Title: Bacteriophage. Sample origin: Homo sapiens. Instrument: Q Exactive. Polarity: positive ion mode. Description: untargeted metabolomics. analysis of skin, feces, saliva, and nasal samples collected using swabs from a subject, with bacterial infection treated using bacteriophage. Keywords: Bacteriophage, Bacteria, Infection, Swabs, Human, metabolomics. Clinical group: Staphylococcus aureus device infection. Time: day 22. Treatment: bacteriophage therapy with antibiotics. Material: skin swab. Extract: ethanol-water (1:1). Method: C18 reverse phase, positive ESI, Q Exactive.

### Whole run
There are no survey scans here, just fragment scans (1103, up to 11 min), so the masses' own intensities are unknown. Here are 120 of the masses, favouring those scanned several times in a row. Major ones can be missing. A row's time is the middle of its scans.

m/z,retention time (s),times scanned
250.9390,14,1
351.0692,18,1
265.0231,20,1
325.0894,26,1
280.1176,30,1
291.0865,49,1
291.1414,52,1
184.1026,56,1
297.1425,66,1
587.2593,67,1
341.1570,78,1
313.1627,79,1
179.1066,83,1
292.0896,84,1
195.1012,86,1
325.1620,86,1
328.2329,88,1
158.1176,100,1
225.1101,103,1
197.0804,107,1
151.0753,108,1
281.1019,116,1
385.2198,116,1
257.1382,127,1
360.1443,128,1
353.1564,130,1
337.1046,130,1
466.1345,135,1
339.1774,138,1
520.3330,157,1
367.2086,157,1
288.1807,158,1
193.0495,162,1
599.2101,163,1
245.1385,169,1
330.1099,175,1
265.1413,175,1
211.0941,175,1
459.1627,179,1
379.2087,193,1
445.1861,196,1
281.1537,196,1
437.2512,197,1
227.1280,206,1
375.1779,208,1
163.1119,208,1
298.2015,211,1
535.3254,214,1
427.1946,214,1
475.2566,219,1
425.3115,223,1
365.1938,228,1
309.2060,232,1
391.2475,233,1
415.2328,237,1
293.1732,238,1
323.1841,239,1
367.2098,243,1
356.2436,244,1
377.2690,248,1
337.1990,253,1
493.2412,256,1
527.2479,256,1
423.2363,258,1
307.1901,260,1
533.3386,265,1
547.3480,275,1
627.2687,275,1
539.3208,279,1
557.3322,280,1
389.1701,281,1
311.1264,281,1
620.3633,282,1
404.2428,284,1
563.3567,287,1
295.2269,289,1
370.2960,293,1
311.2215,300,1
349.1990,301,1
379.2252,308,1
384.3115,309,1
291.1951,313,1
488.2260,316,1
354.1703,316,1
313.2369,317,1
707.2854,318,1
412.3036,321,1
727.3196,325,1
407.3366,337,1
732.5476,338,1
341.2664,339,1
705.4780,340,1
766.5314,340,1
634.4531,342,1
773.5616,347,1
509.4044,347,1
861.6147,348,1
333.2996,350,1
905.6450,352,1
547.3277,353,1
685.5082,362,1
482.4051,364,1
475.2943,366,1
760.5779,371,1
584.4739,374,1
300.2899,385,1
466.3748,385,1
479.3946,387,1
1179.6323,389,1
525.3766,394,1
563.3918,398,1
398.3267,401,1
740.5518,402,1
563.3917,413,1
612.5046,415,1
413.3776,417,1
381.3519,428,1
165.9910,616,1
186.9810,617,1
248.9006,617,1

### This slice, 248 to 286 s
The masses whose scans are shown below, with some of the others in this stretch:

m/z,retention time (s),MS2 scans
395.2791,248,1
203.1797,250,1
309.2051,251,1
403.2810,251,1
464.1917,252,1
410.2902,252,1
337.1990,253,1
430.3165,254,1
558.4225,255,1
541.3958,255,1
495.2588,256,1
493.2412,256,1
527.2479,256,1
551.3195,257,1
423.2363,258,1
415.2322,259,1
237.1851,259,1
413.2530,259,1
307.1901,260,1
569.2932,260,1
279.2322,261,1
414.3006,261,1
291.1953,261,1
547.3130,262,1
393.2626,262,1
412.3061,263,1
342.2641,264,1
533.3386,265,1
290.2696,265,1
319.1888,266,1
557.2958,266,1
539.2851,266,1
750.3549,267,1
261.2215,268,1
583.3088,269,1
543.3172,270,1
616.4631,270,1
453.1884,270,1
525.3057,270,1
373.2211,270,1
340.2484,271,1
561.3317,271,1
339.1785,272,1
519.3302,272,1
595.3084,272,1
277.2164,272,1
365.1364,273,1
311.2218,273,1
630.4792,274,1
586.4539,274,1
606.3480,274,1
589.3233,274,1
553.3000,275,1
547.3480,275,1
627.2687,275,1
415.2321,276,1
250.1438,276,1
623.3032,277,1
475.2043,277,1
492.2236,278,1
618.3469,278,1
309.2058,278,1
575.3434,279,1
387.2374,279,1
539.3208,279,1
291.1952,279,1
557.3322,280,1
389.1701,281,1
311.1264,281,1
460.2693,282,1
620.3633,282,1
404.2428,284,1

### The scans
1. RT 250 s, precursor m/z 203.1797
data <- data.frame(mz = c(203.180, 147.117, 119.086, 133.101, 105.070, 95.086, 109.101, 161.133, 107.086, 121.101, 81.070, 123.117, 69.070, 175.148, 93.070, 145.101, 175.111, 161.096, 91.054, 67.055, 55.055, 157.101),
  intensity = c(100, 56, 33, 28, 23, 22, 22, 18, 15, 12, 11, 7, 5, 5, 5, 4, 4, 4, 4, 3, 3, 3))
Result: The ion is C15H23+.
Assigned peaks: 203.180 C15H23+ (precursor) | 175.148 C13H19+ (loss of C2H4) | 161.133 C12H17+ (loss of C3H6) | 147.117 C11H15+ (loss of C4H8) | 145.101 C11H13+ (loss of C4H10) | 133.101 C10H13+ (loss of C5H10) | 123.117 C9H15+ (loss of C6H8) | 121.101 C9H13+ (loss of C6H10) | 119.086 C9H11+ (loss of C6H12) | 109.101 C8H13+ (loss of C7H10) | 107.086 C8H11+ (loss of C7H12) | 105.070 C8H9+ (loss of C7H14) | 95.086 C7H11+ | 93.070 C7H9+ | 91.054 C7H7+ | 81.070 C6H9+ | 69.070 C5H9+ | 67.055 C5H7+ | 55.055 C4H7+

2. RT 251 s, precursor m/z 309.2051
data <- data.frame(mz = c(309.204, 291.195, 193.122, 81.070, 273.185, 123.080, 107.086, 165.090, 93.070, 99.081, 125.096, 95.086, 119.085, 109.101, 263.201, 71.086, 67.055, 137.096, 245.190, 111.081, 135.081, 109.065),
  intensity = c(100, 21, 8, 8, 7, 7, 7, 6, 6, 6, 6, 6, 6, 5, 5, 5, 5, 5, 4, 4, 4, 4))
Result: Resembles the [M+H-H2O]+ spectrum of FA 18:3;O2 (m/z 293.2111); the precursor differs by +O. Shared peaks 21, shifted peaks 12. That gives C18H29O4+. Treat the relationship as a lead only.
Assigned peaks: 309.204 C18H29O4+ (precursor) | 291.195 C18H27O3+ (loss of H2O) | 193.122 C12H17O2+ | 165.090 C10H13O2+ | 137.096 C9H13O+ | 135.081 C9H11O+ | 125.096 C8H13O+ | 123.080 C8H11O+ | 119.085 C9H11+ | 111.081 C7H11O+ | 109.101 C8H13+ | 109.065 C7H9O+ | 107.086 C8H11+ | 99.081 C6H11O+ | 95.086 C7H11+ | 93.070 C7H9+ | 81.070 C6H9+ | 67.055 C5H7+

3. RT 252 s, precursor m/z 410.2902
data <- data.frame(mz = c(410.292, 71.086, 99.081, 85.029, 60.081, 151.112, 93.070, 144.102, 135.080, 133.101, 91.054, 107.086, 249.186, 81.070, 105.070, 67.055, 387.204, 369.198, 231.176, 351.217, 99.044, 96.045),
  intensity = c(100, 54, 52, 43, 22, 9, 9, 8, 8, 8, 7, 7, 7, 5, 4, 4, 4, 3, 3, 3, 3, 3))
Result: [M+H]+ of CAR 16:3;O, C23H39NO5 (rule-based lipid annotation). Only the carbons, unsaturation and extra oxygens of the chain are known.
Assigned peaks: 410.292 C23H40NO5+ (precursor) | 351.217 C20H31O5+ (loss of C3H9N) | 151.112 C10H15O+ | 144.102 C7H14NO2+ | 135.080 C9H11O+ | 133.101 C10H13+ | 107.086 C8H11+ | 105.070 C8H9+ | 99.081 C6H11O+ | 99.044 C5H7O2+ | 96.045 C5H6NO+ | 93.070 C7H9+ | 91.054 C7H7+ | 85.029 C4H5O2+ | 81.070 C6H9+ | 71.086 C5H11+ | 67.055 C5H7+ | 60.081 C3H10N+

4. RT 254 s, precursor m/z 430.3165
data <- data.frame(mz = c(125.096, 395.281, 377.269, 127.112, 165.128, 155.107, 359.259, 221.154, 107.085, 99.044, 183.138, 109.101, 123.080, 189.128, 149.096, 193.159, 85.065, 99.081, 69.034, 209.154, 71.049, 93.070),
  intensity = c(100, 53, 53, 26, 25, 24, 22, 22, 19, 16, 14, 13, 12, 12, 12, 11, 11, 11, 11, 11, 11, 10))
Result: Ion C23H44NO6+, likely [M+NH4]+ of C23H40O6; structure open.
Assigned peaks: 395.281 C23H39O5+ (loss of H2O + NH3) | 377.269 C23H37O4+ (loss of 2 H2O + NH3) | 359.259 C23H35O3+ | 221.154 C14H21O2+ | 209.154 C13H21O2+ | 193.159 C13H21O+ | 189.128 C13H17O+ | 183.138 C11H19O2+ | 165.128 C11H17O+ | 155.107 C9H15O2+ | 149.096 C10H13O+ | 127.112 C8H15O+ | 125.096 C8H13O+ | 123.080 C8H11O+ | 109.101 C8H13+ | 107.085 C8H11+ | 99.081 C6H11O+ | 99.044 C5H7O2+ | 93.070 C7H9+ | 85.065 C5H9O+ | 71.049 C4H7O+ | 69.034 C4H5O+

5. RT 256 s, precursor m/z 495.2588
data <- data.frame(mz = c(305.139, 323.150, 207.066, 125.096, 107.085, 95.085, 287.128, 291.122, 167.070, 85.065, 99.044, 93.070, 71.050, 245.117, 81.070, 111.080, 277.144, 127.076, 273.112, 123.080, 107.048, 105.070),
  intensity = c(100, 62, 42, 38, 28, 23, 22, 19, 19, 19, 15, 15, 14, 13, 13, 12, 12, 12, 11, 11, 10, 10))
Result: Best ion formula, uncertain: C26H39O9+.
Assigned peaks: 323.150 C17H23O6+ | 305.139 C17H21O5+ | 291.122 C16H19O5+ | 287.128 C17H19O4+ | 277.144 C16H21O4+ | 273.112 C16H17O4+ | 245.117 C15H17O3+ | 207.066 C11H11O4+ | 167.070 C9H11O3+ | 127.076 C7H11O2+ | 125.096 C8H13O+ | 123.080 C8H11O+ | 111.080 C7H11O+ | 107.085 C8H11+ | 107.048 C7H7O+ | 105.070 C8H9+ | 99.044 C5H7O2+ | 95.085 C7H11+ | 93.070 C7H9+ | 85.065 C5H9O+ | 81.070 C6H9+ | 71.050 C4H7O+

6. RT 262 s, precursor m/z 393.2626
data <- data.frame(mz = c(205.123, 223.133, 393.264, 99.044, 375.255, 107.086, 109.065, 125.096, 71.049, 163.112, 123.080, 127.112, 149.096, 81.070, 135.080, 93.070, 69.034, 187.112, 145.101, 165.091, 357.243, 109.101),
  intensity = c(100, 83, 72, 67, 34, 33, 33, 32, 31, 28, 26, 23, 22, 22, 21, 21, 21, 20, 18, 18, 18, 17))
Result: The ion is C23H37O5+.
Assigned peaks: 393.264 C23H37O5+ (precursor) | 357.243 C23H33O3+ (loss of 2 H2O) | 223.133 C13H19O3+ | 205.123 C13H17O2+ | 187.112 C13H15O+ | 165.091 C10H13O2+ | 163.112 C11H15O+ | 149.096 C10H13O+ | 145.101 C11H13+ | 135.080 C9H11O+ | 127.112 C8H15O+ | 125.096 C8H13O+ | 123.080 C8H11O+ | 109.101 C8H13+ | 109.065 C7H9O+ | 107.086 C8H11+ | 99.044 C5H7O2+ | 93.070 C7H9+ | 81.070 C6H9+ | 71.049 C4H7O+ | 69.034 C4H5O+

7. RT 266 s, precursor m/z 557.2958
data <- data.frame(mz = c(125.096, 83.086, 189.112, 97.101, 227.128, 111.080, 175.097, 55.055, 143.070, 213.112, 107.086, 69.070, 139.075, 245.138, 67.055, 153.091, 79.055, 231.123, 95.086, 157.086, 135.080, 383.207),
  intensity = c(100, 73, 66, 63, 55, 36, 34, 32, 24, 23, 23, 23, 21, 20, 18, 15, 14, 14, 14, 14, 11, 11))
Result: The ion is C28H45O11+.
Assigned peaks: 383.207 C20H31O7+ | 245.138 C12H21O5+ | 231.123 C11H19O5+ | 227.128 C12H19O4+ | 213.112 C11H17O4+ | 189.112 C9H17O4+ | 175.097 C8H15O4+ | 157.086 C8H13O3+ | 153.091 C9H13O2+ | 143.070 C7H11O3+ | 139.075 C8H11O2+ | 135.080 C9H11O+ | 125.096 C8H13O+ | 111.080 C7H11O+ | 107.086 C8H11+ | 97.101 C7H13+ | 95.086 C7H11+ | 83.086 C6H11+ | 79.055 C6H7+ | 69.070 C5H9+ | 67.055 C5H7+ | 55.055 C4H7+

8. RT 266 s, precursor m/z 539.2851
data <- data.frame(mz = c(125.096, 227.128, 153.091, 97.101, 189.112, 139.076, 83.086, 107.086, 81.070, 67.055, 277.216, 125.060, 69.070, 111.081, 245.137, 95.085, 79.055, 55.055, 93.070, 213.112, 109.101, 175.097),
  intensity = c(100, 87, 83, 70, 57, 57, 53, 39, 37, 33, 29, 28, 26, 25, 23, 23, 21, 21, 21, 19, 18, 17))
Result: The ion is C28H43O10+.
Assigned peaks: 277.216 C18H29O2+ | 227.128 C12H19O4+ | 213.112 C11H17O4+ | 189.112 C9H17O4+ | 175.097 C8H15O4+ | 153.091 C9H13O2+ | 139.076 C8H11O2+ | 125.096 C8H13O+ | 125.060 C7H9O2+ | 111.081 C7H11O+ | 109.101 C8H13+ | 107.086 C8H11+ | 97.101 C7H13+ | 95.085 C7H11+ | 93.070 C7H9+ | 83.086 C6H11+ | 81.070 C6H9+ | 79.055 C6H7+ | 69.070 C5H9+ | 67.055 C5H7+ | 55.055 C4H7+

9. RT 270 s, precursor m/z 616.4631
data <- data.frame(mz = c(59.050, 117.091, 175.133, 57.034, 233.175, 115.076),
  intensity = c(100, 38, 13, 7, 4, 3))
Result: [M+NH4]+ of C30H62O11, probably PPG (10), CC(O)COC(C)COC(C)COC(C)COC(C)COC(C)COC(C)COC(C)COC(C)COC(C)CO. Class: Organooxygen compounds.
Possible structures for C30H62O11 [M+NH4]+ (probability): 0.81 PPG (10), CC(O)COC(C)COC(C)COC(C)COC(C)COC(C)COC(C)COC(C)COC(C)COC(C)CO | 0.06 CC(O)COC(C)COC(C)COC(C)COC(C)COCC(C)OCC(C)OCC(C)OCC(C)OCC(C)O | 0.13 something else
Assigned peaks: 233.175 C12H25O4+ | 175.133 C9H19O3+ | 117.091 C6H13O2+ | 59.050 C3H7O+ | 57.034 C3H5O+

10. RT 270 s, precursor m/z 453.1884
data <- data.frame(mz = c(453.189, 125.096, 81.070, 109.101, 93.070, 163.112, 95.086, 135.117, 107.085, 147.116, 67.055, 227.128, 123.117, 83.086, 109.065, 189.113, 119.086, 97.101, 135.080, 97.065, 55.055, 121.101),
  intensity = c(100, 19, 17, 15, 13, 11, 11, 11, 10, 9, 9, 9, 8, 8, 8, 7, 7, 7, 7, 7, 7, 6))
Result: Low-mass fragments fit 163.112 C11H15O+, 135.117 C10H15+, 125.096 C8H13O+, 123.117 C9H15+, 121.101 C9H13+, 119.086 C9H11+, 109.101 C8H13+, 109.065 C7H9O+, 107.085 C8H11+, 97.101 C7H13+, 97.065 C6H9O+, 95.086 C7H11+, 93.070 C7H9+, 83.086 C6H11+, 81.070 C6H9+, 67.055 C5H7+, 55.055 C4H7+. Ranked ion formulas (unconfirmed): C24H30NaO7+ 0.28. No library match. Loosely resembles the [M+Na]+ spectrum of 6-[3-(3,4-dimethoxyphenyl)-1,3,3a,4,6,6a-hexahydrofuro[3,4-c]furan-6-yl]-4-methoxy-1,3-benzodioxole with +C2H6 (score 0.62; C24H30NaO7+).

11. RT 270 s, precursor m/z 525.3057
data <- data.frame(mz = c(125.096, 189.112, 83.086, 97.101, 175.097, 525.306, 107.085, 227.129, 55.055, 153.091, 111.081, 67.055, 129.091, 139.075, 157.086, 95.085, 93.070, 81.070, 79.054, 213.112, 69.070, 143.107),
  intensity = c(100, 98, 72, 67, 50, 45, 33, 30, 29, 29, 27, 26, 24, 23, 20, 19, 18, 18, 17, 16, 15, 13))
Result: Best ion formula, uncertain: C28H45O9+. Another ion of the same compound would help confirm this.
Assigned peaks: 525.306 C28H45O9+ (precursor) | 227.129 C12H19O4+ | 213.112 C11H17O4+ | 189.112 C9H17O4+ | 175.097 C8H15O4+ | 157.086 C8H13O3+ | 153.091 C9H13O2+ | 143.107 C8H15O2+ | 139.075 C8H11O2+ | 129.091 C7H13O2+ | 125.096 C8H13O+ | 111.081 C7H11O+ | 107.085 C8H11+ | 97.101 C7H13+ | 95.085 C7H11+ | 93.070 C7H9+ | 83.086 C6H11+ | 81.070 C6H9+ | 79.054 C6H7+ | 69.070 C5H9+ | 67.055 C5H7+ | 55.055 C4H7+

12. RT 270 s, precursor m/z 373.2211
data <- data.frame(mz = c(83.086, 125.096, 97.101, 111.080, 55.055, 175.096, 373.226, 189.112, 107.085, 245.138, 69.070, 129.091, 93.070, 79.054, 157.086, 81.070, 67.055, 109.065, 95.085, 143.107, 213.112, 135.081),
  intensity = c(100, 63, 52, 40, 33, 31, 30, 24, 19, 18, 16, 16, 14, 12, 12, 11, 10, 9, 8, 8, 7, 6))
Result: Best ion formula, uncertain: C19H33O7+.
Assigned peaks: 373.226 C19H33O7+ (precursor) | 245.138 C12H21O5+ | 213.112 C11H17O4+ | 189.112 C9H17O4+ | 175.096 C8H15O4+ | 157.086 C8H13O3+ | 143.107 C8H15O2+ | 135.081 C9H11O+ | 129.091 C7H13O2+ | 125.096 C8H13O+ | 111.080 C7H11O+ | 109.065 C7H9O+ | 107.085 C8H11+ | 97.101 C7H13+ | 95.085 C7H11+ | 93.070 C7H9+ | 83.086 C6H11+ | 81.070 C6H9+ | 79.054 C6H7+ | 69.070 C5H9+ | 67.055 C5H7+ | 55.055 C4H7+

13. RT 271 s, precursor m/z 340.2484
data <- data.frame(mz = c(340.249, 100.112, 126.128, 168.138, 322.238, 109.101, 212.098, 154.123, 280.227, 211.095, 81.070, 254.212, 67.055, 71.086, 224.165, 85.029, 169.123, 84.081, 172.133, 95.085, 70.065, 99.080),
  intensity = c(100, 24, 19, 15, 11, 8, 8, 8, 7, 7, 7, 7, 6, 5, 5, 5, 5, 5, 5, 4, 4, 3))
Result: The ion is C19H34NO4+.
Assigned peaks: 340.249 C19H34NO4+ (precursor) | 322.238 C19H32NO3+ (loss of H2O) | 280.227 C17H30NO2+ (loss of C2H4O2) | 254.212 C15H28NO2+ (loss of C4H6O2) | 224.165 C13H22NO2+ | 172.133 C9H18NO2+ | 169.123 C10H17O2+ | 168.138 C10H18NO+ | 154.123 C9H16NO+ | 126.128 C8H16N+ | 109.101 C8H13+ | 100.112 C6H14N+ | 99.080 C6H11O+ | 95.085 C7H11+ | 85.029 C4H5O2+ | 84.081 C5H10N+ | 81.070 C6H9+ | 71.086 C5H11+ | 70.065 C4H8N+ | 67.055 C5H7+

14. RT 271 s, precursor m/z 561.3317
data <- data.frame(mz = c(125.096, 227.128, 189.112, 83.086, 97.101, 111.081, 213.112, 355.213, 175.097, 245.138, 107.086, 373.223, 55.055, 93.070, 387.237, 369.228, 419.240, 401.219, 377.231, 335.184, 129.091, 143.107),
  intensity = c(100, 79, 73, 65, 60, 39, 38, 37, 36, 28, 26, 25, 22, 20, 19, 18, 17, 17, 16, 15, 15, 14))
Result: Low-mass fragments fit 143.107 C8H15O2+, 129.091 C7H13O2+, 125.096 C8H13O+, 111.081 C7H11O+, 107.086 C8H11+, 97.101 C7H13+, 93.070 C7H9+, 83.086 C6H11+. No formula scored well. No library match.

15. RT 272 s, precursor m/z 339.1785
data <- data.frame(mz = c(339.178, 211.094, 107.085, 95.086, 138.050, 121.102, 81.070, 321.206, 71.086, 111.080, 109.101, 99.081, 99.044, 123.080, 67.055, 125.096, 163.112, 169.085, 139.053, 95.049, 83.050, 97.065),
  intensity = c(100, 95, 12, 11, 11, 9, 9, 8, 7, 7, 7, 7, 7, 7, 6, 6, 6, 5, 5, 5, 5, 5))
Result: Best ion formula, uncertain: C16H28NaO6+. A better scan would help confirm this.
Assigned peaks: 339.178 C16H28NaO6+ (precursor) | 211.094 C9H16NaO4+ | 163.112 C11H15O+ | 125.096 C8H13O+ | 123.080 C8H11O+ | 121.102 C9H13+ | 111.080 C7H11O+ | 109.101 C8H13+ | 107.085 C8H11+ | 99.081 C6H11O+ | 99.044 C5H7O2+ | 97.065 C6H9O+ | 95.086 C7H11+ | 95.049 C6H7O+ | 83.050 C5H7O+ | 81.070 C6H9+ | 71.086 C5H11+ | 67.055 C5H7+

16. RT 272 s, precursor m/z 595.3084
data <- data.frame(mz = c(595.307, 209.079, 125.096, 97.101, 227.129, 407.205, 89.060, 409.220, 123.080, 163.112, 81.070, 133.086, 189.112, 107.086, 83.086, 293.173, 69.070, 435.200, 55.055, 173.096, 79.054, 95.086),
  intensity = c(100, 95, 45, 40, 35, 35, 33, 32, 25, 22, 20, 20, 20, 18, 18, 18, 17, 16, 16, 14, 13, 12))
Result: Low-mass fragments fit 163.112 C11H15O+, 133.086 C6H13O3+, 125.096 C8H13O+, 123.080 C8H11O+, 107.086 C8H11+, 97.101 C7H13+, 95.086 C7H11+, 89.060 C4H9O2+, 83.086 C6H11+, 81.070 C6H9+, 79.054 C6H7+, 69.070 C5H9+. Often a marker: 133.086 (polyethylene glycol unit), 89.060 (polyethylene glycol unit); isomers are possible. Ranked ion formulas (unconfirmed): C29H48NaO11+ 0.20. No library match.

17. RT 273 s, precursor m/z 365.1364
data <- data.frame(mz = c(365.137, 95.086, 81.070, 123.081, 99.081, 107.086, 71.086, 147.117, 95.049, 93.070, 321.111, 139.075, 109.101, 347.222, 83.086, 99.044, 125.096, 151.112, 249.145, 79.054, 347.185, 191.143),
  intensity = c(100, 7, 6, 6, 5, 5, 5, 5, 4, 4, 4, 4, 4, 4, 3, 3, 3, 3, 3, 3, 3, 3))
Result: Best ion formula, uncertain: C20H22NaO5+. A better scan would help confirm this.
Assigned peaks: 365.137 C20H22NaO5+ (precursor) | 191.143 C13H19O+ | 151.112 C10H15O+ | 147.117 C11H15+ | 139.075 C8H11O2+ | 125.096 C8H13O+ | 123.081 C8H11O+ | 109.101 C8H13+ | 107.086 C8H11+ | 99.081 C6H11O+ | 99.044 C5H7O2+ | 95.086 C7H11+ | 95.049 C6H7O+ | 93.070 C7H9+ | 83.086 C6H11+ | 81.070 C6H9+ | 79.054 C6H7+ | 71.086 C5H11+

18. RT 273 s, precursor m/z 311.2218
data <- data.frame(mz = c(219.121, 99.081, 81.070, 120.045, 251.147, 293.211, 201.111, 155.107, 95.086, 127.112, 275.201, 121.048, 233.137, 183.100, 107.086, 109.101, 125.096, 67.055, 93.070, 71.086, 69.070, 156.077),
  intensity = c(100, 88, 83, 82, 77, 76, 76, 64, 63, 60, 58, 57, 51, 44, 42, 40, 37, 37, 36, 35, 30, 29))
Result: Best ion formula, uncertain: C18H31O4+.
Assigned peaks: 293.211 C18H29O3+ (loss of H2O) | 275.201 C18H27O2+ (loss of 2 H2O) | 155.107 C9H15O2+ | 127.112 C8H15O+ | 125.096 C8H13O+ | 109.101 C8H13+ | 107.086 C8H11+ | 99.081 C6H11O+ | 95.086 C7H11+ | 93.070 C7H9+ | 81.070 C6H9+ | 71.086 C5H11+ | 69.070 C5H9+ | 67.055 C5H7+

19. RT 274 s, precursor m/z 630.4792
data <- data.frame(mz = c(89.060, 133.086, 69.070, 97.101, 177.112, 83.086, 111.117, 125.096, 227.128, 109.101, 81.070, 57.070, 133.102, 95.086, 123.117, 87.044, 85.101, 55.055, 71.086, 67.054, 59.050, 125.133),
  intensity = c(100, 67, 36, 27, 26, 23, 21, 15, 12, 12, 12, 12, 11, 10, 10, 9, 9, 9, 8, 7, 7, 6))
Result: Ion C31H68NO11+, likely [M+NH4]+ of C31H64O11; structure open.
Possible structures for C31H64O11 [M+NH4]+ (probability): 0.07 CCCCCCCCCCCC(O)COCCOCCOCCOCCOCCOCCOCCOCCOCCO (in silico) | 0.03 CCCCCCCCCCCOCCOCCOCCOCCOCCOCCOCCOCCOCCOCCO | 0.90 something else
Assigned peaks: 227.128 C12H19O4+ | 177.112 C8H17O4+ | 133.102 C10H13+ | 133.086 C6H13O3+ | 125.133 C9H17+ | 125.096 C8H13O+ | 123.117 C9H15+ | 111.117 C8H15+ | 109.101 C8H13+ | 97.101 C7H13+ | 95.086 C7H11+ | 89.060 C4H9O2+ | 87.044 C4H7O2+ | 85.101 C6H13+ | 83.086 C6H11+ | 81.070 C6H9+ | 71.086 C5H11+ | 69.070 C5H9+ | 67.054 C5H7+ | 59.050 C3H7O+ | 57.070 C4H9+ | 55.055 C4H7+

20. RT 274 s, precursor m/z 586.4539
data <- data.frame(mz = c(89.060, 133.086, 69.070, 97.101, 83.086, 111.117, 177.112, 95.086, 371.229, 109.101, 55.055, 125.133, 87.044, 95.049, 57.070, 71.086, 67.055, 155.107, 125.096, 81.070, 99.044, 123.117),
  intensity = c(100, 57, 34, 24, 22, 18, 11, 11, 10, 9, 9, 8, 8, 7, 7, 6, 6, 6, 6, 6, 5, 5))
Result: Ion C29H64NO10+, likely [M+NH4]+ of C29H60O10; structure open.
Possible structures for C29H60O10 [M+NH4]+ (probability): 0.11 CCCCCCCCCCCC(O)COCCOCCOCCOCCOCCOCCOCCOCCO (in silico) | 0.05 CCCCCCCCCCCOCCOCCOCCOCCOCCOCCOCCOCCOCCO | 0.84 something else
Assigned peaks: 177.112 C8H17O4+ | 155.107 C9H15O2+ | 133.086 C6H13O3+ | 125.133 C9H17+ | 125.096 C8H13O+ | 123.117 C9H15+ | 111.117 C8H15+ | 109.101 C8H13+ | 99.044 C5H7O2+ | 97.101 C7H13+ | 95.086 C7H11+ | 95.049 C6H7O+ | 89.060 C4H9O2+ | 87.044 C4H7O2+ | 83.086 C6H11+ | 81.070 C6H9+ | 71.086 C5H11+ | 69.070 C5H9+ | 67.055 C5H7+ | 57.070 C4H9+ | 55.055 C4H7+

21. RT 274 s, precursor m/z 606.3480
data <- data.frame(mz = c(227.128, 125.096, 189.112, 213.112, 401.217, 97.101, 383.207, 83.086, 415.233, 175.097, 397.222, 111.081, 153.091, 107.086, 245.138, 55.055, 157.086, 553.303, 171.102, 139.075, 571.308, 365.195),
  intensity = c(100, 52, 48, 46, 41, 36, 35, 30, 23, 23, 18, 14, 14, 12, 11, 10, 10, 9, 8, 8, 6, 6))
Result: Best ion formula, uncertain: C29H52NO12+.
Assigned peaks: 553.303 C29H45O10+ (loss of 2 H2O + NH3) | 415.233 C21H35O8+ | 401.217 C20H33O8+ | 397.222 C21H33O7+ | 383.207 C20H31O7+ | 245.138 C12H21O5+ | 227.128 C12H19O4+ | 213.112 C11H17O4+ | 189.112 C9H17O4+ | 175.097 C8H15O4+ | 171.102 C9H15O3+ | 157.086 C8H13O3+ | 153.091 C9H13O2+ | 139.075 C8H11O2+ | 125.096 C8H13O+ | 111.081 C7H11O+ | 107.086 C8H11+ | 97.101 C7H13+ | 83.086 C6H11+ | 55.055 C4H7+

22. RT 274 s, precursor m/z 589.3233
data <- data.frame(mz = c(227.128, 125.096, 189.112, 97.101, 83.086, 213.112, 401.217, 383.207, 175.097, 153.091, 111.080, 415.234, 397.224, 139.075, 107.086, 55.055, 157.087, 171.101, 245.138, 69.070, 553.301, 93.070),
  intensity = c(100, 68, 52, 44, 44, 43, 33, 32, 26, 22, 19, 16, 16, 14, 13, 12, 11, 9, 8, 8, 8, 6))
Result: Best ion formula, uncertain: C29H49O12+.
Assigned peaks: 553.301 C29H45O10+ (loss of 2 H2O) | 401.217 C20H33O8+ | 397.224 C21H33O7+ | 383.207 C20H31O7+ | 245.138 C12H21O5+ | 227.128 C12H19O4+ | 213.112 C11H17O4+ | 189.112 C9H17O4+ | 175.097 C8H15O4+ | 171.101 C9H15O3+ | 157.087 C8H13O3+ | 153.091 C9H13O2+ | 139.075 C8H11O2+ | 125.096 C8H13O+ | 111.080 C7H11O+ | 107.086 C8H11+ | 97.101 C7H13+ | 93.070 C7H9+ | 83.086 C6H11+ | 69.070 C5H9+ | 55.055 C4H7+

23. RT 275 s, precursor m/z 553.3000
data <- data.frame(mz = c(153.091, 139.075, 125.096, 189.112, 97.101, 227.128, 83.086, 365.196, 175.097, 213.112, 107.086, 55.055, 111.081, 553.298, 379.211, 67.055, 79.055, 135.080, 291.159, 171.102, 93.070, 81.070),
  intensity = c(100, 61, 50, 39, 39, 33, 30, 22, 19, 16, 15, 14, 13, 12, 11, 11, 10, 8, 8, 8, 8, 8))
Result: Best ion formula, uncertain: C29H45O10+. Another ion of the same compound would help confirm this.
Assigned peaks: 553.298 C29H45O10+ (precursor) | 379.211 C21H31O6+ | 365.196 C20H29O6+ | 291.159 C17H23O4+ | 227.128 C12H19O4+ | 213.112 C11H17O4+ | 189.112 C9H17O4+ | 175.097 C8H15O4+ | 171.102 C9H15O3+ | 153.091 C9H13O2+ | 139.075 C8H11O2+ | 135.080 C9H11O+ | 125.096 C8H13O+ | 111.081 C7H11O+ | 107.086 C8H11+ | 97.101 C7H13+ | 93.070 C7H9+ | 83.086 C6H11+ | 81.070 C6H9+ | 79.055 C6H7+ | 67.055 C5H7+ | 55.055 C4H7+

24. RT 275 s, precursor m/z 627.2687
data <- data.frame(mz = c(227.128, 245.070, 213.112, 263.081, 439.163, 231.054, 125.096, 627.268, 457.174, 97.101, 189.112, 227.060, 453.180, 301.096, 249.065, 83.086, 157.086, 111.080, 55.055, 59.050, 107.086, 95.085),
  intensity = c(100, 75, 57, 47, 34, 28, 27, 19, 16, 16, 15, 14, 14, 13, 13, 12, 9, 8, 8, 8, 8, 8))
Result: Low-mass fragments fit 157.086 C8H13O3+, 125.096 C8H13O+, 111.080 C7H11O+, 107.086 C8H11+, 97.101 C7H13+, 95.085 C7H11+, 83.086 C6H11+, 59.050 C3H7O+, 55.055 C4H7+. No formula scored well. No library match.

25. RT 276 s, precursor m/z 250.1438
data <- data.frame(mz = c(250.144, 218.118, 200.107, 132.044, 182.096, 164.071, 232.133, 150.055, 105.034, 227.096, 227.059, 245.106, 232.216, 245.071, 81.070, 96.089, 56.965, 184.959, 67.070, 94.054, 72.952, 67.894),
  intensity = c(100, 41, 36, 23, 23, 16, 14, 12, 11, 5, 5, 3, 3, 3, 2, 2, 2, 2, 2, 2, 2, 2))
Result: The ion is C14H20NO3+.
Assigned peaks: 250.144 C14H20NO3+ (precursor) | 232.133 C14H18NO2+ (loss of H2O) | 218.118 C13H16NO2+ (loss of CH4O) | 200.107 C13H14NO+ | 182.096 C13H12N+ | 164.071 C9H10NO2+ (loss of C5H10O) | 150.055 C8H8NO2+ | 132.044 C8H6NO+ | 105.034 C7H5O+ | 81.070 C6H9+

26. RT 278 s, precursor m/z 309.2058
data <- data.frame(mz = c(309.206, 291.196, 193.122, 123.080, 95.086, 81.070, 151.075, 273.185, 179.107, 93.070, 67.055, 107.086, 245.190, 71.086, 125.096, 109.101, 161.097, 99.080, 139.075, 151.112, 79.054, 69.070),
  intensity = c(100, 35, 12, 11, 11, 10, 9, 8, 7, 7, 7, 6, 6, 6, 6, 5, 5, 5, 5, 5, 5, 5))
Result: A weak lead: FA 18:4;O2, C18H28O4, [M+H]+.
Assigned peaks: 309.206 C18H29O4+ (precursor) | 291.196 C18H27O3+ (loss of H2O) | 273.185 C18H25O2+ (loss of 2 H2O) | 245.190 C17H25O+ (loss of CH2O2 + H2O) | 193.122 C12H17O2+ | 179.107 C11H15O2+ | 161.097 C11H13O+ | 151.112 C10H15O+ | 151.075 C9H11O2+ | 139.075 C8H11O2+ | 125.096 C8H13O+ | 123.080 C8H11O+ | 109.101 C8H13+ | 107.086 C8H11+ | 99.080 C6H11O+ | 95.086 C7H11+ | 93.070 C7H9+ | 81.070 C6H9+ | 79.054 C6H7+ | 71.086 C5H11+ | 69.070 C5H9+ | 67.055 C5H7+

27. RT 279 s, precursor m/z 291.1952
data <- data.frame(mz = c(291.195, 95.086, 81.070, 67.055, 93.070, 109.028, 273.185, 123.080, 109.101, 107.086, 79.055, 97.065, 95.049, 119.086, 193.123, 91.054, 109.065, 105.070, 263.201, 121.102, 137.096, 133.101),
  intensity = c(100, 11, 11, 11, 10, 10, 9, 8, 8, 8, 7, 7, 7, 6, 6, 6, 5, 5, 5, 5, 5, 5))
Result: Elutes with scan 26, and the two masses fit one molecule, C18H28O4, as [M+H]+ there and [M+H-H2O]+ here. So this ion is probably C18H27O3+.
Assigned peaks: 291.195 C18H27O3+ (precursor) | 273.185 C18H25O2+ (loss of H2O) | 137.096 C9H13O+ | 133.101 C10H13+ | 123.080 C8H11O+ | 121.102 C9H13+ | 119.086 C9H11+ | 109.101 C8H13+ | 109.065 C7H9O+ | 107.086 C8H11+ | 105.070 C8H9+ | 97.065 C6H9O+ | 95.086 C7H11+ | 95.049 C6H7O+ | 93.070 C7H9+ | 91.054 C7H7+ | 81.070 C6H9+ | 79.055 C6H7+ | 67.055 C5H7+

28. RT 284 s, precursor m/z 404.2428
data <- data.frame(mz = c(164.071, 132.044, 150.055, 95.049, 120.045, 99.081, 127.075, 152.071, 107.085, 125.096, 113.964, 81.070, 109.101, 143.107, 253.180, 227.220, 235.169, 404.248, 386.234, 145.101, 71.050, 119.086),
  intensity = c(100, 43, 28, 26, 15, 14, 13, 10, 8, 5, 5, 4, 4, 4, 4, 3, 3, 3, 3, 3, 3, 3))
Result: Ion C23H34NO5+, likely [M+H]+ of C23H33NO5; structure open.
Assigned peaks: 404.248 C23H34NO5+ (precursor) | 164.071 C9H10NO2+ | 152.071 C8H10NO2+ | 150.055 C8H8NO2+ | 132.044 C8H6NO+ | 127.075 C7H11O2+ | 125.096 C8H13O+ | 120.045 C7H6NO+ | 107.085 C8H11+ | 99.081 C6H11O+ | 95.049 C6H7O+ | 81.070 C6H9+

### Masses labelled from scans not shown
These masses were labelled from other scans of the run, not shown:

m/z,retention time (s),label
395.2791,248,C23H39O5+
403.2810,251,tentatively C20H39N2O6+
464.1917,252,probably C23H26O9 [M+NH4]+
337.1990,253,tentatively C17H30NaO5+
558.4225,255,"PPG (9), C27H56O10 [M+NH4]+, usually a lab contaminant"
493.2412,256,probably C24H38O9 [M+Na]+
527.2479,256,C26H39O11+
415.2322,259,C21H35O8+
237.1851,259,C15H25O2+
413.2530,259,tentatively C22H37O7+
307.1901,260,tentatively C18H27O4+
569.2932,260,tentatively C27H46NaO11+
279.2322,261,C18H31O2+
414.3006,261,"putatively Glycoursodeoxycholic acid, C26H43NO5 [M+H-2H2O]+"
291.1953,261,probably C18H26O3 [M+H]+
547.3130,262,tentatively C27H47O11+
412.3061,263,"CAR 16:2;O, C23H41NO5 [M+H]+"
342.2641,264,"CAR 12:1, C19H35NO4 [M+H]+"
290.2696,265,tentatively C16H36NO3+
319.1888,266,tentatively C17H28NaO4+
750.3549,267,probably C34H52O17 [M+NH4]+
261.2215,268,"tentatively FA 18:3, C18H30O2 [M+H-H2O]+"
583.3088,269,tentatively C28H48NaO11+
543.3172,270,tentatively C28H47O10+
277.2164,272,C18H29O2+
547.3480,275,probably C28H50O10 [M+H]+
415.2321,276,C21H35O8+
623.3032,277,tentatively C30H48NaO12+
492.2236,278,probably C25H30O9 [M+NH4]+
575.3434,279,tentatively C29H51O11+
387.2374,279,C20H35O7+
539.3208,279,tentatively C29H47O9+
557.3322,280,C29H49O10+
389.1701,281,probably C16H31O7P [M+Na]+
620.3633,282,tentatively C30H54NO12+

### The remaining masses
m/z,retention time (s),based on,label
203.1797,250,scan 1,C15H23+
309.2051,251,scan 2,C18H29O4+
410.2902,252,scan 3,"CAR 16:3;O, C23H39NO5 [M+H]+"
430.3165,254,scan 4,probably C23H40O6 [M+NH4]+
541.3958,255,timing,"probably [M+H]+ of the molecule that gives 558.4225 (PPG (9)), usually a lab contaminant"
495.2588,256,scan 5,tentatively C26H39O9+
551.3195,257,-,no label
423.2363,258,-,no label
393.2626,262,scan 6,C23H37O5+
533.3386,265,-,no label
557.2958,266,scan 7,C28H45O11+
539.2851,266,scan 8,C28H43O10+
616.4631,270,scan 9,"likely PPG (10), C30H62O11 [M+NH4]+, usually a lab contaminant"
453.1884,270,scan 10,no label
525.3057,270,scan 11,tentatively C28H45O9+
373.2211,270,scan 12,tentatively C19H33O7+
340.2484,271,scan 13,C19H34NO4+
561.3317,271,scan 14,no label
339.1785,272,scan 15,tentatively C16H28NaO6+
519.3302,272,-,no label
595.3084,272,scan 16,no label
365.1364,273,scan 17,tentatively C20H22NaO5+
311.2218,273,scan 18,tentatively C18H31O4+
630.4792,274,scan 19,probably C31H64O11 [M+NH4]+
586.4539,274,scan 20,probably C29H60O10 [M+NH4]+
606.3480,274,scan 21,tentatively C29H52NO12+
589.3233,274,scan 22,tentatively C29H49O12+
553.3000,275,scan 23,tentatively C29H45O10+
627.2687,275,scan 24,no label
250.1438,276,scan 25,C14H20NO3+
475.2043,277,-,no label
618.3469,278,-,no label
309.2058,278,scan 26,"tentatively FA 18:4;O2, C18H28O4 [M+H]+"
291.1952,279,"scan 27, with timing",probably [M+H-H2O]+ of the molecule that gives 309.2058 (tentatively FA 18:4;O2)
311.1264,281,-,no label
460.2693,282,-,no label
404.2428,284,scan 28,probably C23H33NO5 [M+H]+

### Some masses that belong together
- At 255 s, 2 masses probably come from one molecule, PPG (9) (C27H56O10), usually a lab contaminant: 558.4225 [M+NH4]+ and 541.3958 [M+H]+.
- At 278 s, 2 masses probably come from one molecule, tentatively FA 18:4;O2 (C18H28O4): 309.2058 [M+H]+ and 291.1952 [M+H-H2O]+.